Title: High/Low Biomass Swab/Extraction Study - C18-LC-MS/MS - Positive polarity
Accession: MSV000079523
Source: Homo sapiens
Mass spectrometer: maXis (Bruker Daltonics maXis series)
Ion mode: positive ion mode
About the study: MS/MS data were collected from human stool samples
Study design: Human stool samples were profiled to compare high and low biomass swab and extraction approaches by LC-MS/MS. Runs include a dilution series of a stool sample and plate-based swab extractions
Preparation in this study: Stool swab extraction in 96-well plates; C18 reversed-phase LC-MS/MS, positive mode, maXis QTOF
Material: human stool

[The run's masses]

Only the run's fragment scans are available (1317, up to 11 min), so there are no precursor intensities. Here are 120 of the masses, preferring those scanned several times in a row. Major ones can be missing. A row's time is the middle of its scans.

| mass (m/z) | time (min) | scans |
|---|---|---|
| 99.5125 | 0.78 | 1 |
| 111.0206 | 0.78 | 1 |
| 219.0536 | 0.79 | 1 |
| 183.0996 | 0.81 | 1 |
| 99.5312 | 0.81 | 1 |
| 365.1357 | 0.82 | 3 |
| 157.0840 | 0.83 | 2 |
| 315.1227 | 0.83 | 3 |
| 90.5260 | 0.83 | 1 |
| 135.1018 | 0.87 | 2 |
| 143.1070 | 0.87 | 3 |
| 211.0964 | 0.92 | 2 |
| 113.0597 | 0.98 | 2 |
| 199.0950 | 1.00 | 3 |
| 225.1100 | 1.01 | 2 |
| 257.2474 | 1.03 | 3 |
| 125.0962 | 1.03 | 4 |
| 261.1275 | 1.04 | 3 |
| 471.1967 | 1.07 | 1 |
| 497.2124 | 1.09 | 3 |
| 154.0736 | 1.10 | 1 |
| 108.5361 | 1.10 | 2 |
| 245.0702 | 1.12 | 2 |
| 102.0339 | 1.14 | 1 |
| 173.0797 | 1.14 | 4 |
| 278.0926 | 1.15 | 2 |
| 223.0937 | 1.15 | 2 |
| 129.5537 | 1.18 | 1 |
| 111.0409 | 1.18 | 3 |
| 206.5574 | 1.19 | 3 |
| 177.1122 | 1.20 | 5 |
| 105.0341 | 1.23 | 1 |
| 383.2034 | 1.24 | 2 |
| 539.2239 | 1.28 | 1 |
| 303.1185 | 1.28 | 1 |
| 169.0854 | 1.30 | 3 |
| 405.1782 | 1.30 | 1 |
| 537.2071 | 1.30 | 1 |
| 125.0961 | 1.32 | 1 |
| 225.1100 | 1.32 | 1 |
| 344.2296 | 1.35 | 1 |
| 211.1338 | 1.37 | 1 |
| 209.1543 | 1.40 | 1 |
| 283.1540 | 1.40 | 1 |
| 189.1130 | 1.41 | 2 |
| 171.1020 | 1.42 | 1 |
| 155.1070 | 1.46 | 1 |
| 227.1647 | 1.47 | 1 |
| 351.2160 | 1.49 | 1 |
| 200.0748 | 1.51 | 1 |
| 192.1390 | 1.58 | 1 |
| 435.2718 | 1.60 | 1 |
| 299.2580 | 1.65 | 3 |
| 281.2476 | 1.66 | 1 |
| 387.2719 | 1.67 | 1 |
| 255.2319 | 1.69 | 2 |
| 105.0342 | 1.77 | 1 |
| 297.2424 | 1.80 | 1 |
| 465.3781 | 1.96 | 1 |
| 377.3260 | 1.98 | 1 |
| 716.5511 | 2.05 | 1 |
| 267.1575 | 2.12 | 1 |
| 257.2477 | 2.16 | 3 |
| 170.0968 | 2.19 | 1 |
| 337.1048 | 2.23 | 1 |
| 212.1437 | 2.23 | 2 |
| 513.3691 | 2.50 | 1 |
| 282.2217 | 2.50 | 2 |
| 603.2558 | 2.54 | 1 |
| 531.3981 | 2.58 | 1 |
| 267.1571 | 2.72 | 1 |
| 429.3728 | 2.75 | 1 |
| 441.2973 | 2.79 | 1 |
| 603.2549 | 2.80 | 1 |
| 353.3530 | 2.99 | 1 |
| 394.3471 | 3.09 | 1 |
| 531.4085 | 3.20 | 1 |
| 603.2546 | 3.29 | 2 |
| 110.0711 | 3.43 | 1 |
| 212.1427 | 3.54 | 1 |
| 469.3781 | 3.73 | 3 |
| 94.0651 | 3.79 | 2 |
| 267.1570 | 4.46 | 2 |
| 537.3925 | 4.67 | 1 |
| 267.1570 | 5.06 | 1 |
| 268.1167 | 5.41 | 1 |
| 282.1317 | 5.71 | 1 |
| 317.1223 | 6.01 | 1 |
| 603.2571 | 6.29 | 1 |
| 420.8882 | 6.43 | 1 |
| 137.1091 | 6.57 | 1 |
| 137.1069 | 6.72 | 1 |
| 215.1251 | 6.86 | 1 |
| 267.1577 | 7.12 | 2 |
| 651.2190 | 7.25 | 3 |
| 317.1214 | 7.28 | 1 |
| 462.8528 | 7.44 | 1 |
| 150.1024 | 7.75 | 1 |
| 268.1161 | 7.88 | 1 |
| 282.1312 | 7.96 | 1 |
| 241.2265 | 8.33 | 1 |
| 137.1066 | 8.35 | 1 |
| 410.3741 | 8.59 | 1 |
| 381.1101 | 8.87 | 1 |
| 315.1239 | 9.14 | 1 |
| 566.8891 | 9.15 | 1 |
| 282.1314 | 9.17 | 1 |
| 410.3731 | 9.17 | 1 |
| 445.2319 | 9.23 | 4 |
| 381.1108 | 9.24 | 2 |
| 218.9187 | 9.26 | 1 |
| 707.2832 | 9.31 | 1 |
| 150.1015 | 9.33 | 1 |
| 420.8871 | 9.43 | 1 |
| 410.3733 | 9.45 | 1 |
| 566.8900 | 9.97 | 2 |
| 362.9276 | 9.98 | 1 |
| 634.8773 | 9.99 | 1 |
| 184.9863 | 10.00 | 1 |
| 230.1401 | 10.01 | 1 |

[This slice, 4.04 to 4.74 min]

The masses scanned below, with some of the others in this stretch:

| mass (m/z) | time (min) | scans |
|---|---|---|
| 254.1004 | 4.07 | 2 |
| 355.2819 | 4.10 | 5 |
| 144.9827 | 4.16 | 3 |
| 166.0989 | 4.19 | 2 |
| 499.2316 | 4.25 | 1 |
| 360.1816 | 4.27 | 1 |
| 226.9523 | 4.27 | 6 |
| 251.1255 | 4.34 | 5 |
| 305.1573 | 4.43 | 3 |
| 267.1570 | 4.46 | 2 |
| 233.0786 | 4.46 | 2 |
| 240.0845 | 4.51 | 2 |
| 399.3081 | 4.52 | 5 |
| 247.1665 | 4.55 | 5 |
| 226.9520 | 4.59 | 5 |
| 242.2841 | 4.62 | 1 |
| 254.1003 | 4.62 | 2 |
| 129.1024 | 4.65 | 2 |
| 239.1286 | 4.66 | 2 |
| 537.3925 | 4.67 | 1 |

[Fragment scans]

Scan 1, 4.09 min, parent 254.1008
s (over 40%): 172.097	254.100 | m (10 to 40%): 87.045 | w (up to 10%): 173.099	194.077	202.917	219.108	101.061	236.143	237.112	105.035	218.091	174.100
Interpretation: Low-mass fragments fit 101.061 C5H9O2+, 87.045 C4H7O2+. Tentative formulas, best first: C12H16NO5+, score 0.16.

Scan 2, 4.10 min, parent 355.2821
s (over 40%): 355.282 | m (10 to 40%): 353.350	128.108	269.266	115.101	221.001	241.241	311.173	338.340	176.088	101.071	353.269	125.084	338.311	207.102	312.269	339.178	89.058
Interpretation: Low-mass fragments fit 128.108 C7H14NO+, 101.071 C4H9N2O+.

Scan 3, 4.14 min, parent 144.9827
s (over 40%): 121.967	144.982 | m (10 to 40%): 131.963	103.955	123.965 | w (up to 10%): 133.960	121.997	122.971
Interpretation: Best ion formula, uncertain: C5H2N2NaS+. The call may need more than this one scan. Some main peaks are unassigned, so the spectrum may be mixed.

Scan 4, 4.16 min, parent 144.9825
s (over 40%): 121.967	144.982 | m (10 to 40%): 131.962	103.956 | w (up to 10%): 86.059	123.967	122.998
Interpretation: Best ion formula, uncertain: C5H2N2NaS+. The call may need more than this one scan. Some main peaks are unassigned, so the spectrum may be mixed.

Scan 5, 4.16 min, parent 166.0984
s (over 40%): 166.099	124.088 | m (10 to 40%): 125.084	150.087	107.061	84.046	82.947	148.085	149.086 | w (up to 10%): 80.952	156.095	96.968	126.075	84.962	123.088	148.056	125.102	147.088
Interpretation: Precursor loses C2H2O to 124.088. Low-mass fragments fit 84.046 C4H6NO+.

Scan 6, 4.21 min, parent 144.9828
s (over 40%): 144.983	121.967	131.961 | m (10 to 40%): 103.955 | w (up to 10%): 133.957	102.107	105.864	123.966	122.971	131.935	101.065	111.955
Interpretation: Best ion formula, uncertain: C5H2N2NaS+. The call may need more than this one scan. Some main peaks are unassigned, so the spectrum may be mixed.

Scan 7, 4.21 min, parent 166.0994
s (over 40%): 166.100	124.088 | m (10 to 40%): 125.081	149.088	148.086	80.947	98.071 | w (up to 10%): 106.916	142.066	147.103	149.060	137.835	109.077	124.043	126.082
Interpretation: Precursor loses C2H2O to 124.088. Low-mass fragments fit 109.077 C6H9N2+. Tentative formulas, best first: C8H12N3O+, score 0.27.

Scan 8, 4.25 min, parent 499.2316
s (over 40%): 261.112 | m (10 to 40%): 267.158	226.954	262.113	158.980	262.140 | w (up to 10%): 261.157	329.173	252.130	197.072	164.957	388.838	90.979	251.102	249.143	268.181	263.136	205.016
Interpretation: Best ion formula, uncertain: C26H36NaO8+. A better scan would help confirm this.
Assigned peaks:
  90.979: C3NaO2+

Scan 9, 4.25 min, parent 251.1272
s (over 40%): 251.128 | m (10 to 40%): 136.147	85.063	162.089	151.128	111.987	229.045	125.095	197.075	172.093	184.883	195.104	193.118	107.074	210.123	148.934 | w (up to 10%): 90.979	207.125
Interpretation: Best ion formula, uncertain: C12H20NaO4+. This ion alone may not settle the call.

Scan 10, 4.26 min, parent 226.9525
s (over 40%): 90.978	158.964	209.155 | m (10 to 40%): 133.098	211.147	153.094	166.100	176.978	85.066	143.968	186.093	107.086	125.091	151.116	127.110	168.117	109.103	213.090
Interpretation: Unassigned.

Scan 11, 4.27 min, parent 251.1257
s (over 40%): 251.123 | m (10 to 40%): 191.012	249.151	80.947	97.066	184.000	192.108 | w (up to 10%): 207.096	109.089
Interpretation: Best ion formula, uncertain: C12H20NaO4+. This ion alone may not settle the call.

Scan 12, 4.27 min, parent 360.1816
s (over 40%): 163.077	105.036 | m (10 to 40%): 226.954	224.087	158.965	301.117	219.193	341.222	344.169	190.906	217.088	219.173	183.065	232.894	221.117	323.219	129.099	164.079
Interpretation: Best ion formula, uncertain: C20H26NO5+. Some main peaks are unassigned, so the spectrum may be mixed.

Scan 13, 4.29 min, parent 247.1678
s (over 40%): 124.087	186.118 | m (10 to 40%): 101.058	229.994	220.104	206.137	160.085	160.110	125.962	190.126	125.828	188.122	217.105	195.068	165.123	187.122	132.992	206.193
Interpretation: Best ion formula, uncertain: C12H19N6+. The call may need more than this one scan. Some main peaks are unassigned, so the spectrum may be mixed.

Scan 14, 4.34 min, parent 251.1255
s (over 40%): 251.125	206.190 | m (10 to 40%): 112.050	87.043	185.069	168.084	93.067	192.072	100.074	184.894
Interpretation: Best ion formula, uncertain: C12H20NaO4+. This ion alone may not settle the call.

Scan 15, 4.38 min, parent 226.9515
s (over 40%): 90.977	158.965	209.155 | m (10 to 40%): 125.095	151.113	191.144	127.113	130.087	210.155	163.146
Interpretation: Unassigned.

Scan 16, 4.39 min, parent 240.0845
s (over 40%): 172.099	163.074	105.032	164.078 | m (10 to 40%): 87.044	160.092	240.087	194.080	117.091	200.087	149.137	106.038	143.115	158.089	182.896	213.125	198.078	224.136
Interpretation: Precursor loses CH2O2 to 194.080. Low-mass fragments fit 87.044 C4H7O2+.

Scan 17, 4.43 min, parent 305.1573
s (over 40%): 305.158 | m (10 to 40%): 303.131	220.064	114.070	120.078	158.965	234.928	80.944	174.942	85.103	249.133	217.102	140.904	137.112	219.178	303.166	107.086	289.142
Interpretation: Low-mass fragments fit 107.086 C8H11+, 85.103 C6H13+.

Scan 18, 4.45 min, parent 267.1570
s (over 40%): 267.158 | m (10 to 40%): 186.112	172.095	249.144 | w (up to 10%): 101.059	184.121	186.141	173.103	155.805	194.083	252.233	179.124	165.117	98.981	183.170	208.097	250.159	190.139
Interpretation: Best ion formula, uncertain: C15H23O4+. A better scan would help confirm this.

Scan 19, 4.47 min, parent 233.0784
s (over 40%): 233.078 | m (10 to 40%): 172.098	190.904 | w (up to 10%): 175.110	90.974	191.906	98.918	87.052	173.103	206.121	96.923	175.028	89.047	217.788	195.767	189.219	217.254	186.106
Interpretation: Best ion formula, uncertain: C11H14NaO4+. This ion alone may not settle the call.

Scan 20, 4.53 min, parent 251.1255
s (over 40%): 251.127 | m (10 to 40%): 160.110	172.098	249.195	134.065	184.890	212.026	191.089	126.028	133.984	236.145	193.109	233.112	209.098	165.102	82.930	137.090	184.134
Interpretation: Best ion formula, uncertain: C12H20NaO4+. This ion alone may not settle the call. Some main peaks are unassigned, so the spectrum may be mixed.

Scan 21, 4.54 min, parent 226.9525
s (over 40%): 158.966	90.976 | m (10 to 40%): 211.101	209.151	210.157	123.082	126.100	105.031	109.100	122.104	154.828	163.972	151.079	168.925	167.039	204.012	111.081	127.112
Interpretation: Not annotated.

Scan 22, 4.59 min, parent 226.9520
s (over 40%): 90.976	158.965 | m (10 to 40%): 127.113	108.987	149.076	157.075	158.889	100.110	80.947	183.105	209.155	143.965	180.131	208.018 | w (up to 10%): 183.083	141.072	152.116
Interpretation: Precursor loses C5H8 to 158.889.

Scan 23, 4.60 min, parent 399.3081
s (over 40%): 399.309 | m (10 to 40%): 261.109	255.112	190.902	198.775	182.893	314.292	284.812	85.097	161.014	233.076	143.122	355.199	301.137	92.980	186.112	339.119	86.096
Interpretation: Low-mass fragments fit 86.096 C5H12N+.

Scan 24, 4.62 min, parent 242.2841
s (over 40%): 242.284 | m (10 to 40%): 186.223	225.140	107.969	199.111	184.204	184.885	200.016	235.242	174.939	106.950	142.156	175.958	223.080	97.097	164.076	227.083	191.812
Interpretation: The ion is C16H36N+. Some main peaks are unassigned, so the spectrum may be mixed.

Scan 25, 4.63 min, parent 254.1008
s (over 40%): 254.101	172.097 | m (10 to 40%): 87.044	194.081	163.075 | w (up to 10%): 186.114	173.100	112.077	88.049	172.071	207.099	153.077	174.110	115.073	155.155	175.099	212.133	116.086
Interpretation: Best ion formula, uncertain: C10H17NNaO5+.
Chance of each structure for C10H17NO5 [M+Na]+:
  2-[acetyl(2-acetyloxyethyl)amino]ethyl acetate, CC(=O)OCCN(CCOC(C)=O)C(C)=O 0.38
  other 0.62
Assigned peaks:
  254.101: precursor
  194.081: C10H12NO3+
  186.114: C9H16NO3+ (loss of CHNaO2)
  172.097: C8H14NO3+ (loss of C2H3NaO2)
  153.077: C5H13O5+
  112.077: C6H10NO+
  87.044: C4H7O2+

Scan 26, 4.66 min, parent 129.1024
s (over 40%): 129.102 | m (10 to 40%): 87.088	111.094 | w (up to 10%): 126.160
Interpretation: Likely formula C6H12N2O ([M+H]+, ion C6H13N2O+).

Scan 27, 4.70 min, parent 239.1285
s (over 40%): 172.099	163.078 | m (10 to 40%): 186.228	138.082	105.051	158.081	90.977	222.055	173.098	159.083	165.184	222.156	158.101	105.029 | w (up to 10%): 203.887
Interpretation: The ion is C13H19O4+. A better scan would help confirm this. Some main peaks are unassigned, so the spectrum may be mixed.

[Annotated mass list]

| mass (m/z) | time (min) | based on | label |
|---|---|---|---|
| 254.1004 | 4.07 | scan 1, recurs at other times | no label (perhaps background, or a peak's tail) |
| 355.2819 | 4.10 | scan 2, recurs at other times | no label (perhaps background, or a peak's tail) |
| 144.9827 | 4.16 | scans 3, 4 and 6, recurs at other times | tentatively C5H2N2NaS+ (the spectrum may be mixed) (perhaps background, or a peak's tail) |
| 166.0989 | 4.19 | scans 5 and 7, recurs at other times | no label (perhaps background, or a peak's tail) |
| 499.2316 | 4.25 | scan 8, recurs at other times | tentatively C26H36NaO8+ (perhaps background, or a peak's tail) |
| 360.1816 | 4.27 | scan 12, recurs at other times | tentatively C20H26NO5+ (the spectrum may be mixed) (perhaps background, or a peak's tail) |
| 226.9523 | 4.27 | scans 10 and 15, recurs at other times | no label (perhaps background, or a peak's tail) |
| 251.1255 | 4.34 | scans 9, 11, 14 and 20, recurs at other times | tentatively C12H20NaO4+ (perhaps background, or a peak's tail) |
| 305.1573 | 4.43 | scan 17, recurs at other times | no label (perhaps background, or a peak's tail) |
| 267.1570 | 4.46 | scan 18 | tentatively C15H23O4+ |
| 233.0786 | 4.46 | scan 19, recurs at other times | tentatively C11H14NaO4+ (perhaps background, or a peak's tail) |
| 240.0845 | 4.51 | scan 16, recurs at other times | no label (perhaps background, or a peak's tail) |
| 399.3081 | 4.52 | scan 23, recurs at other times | no label (perhaps background, or a peak's tail) |
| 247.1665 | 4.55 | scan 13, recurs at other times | tentatively C12H19N6+ (the spectrum may be mixed) (perhaps background, or a peak's tail) |
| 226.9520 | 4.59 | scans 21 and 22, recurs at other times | no label (perhaps background, or a peak's tail) |
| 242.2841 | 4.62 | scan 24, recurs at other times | probably C16H36N+ (the spectrum may be mixed) (perhaps background, or a peak's tail) |
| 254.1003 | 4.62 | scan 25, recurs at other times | tentatively C10H17NNaO5+ (perhaps background, or a peak's tail) |
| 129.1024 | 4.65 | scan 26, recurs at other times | probably C6H12N2O [M+H]+ (perhaps background, or a peak's tail) |
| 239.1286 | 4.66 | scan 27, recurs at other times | probably C13H19O4+ (the spectrum may be mixed) (perhaps background, or a peak's tail) |
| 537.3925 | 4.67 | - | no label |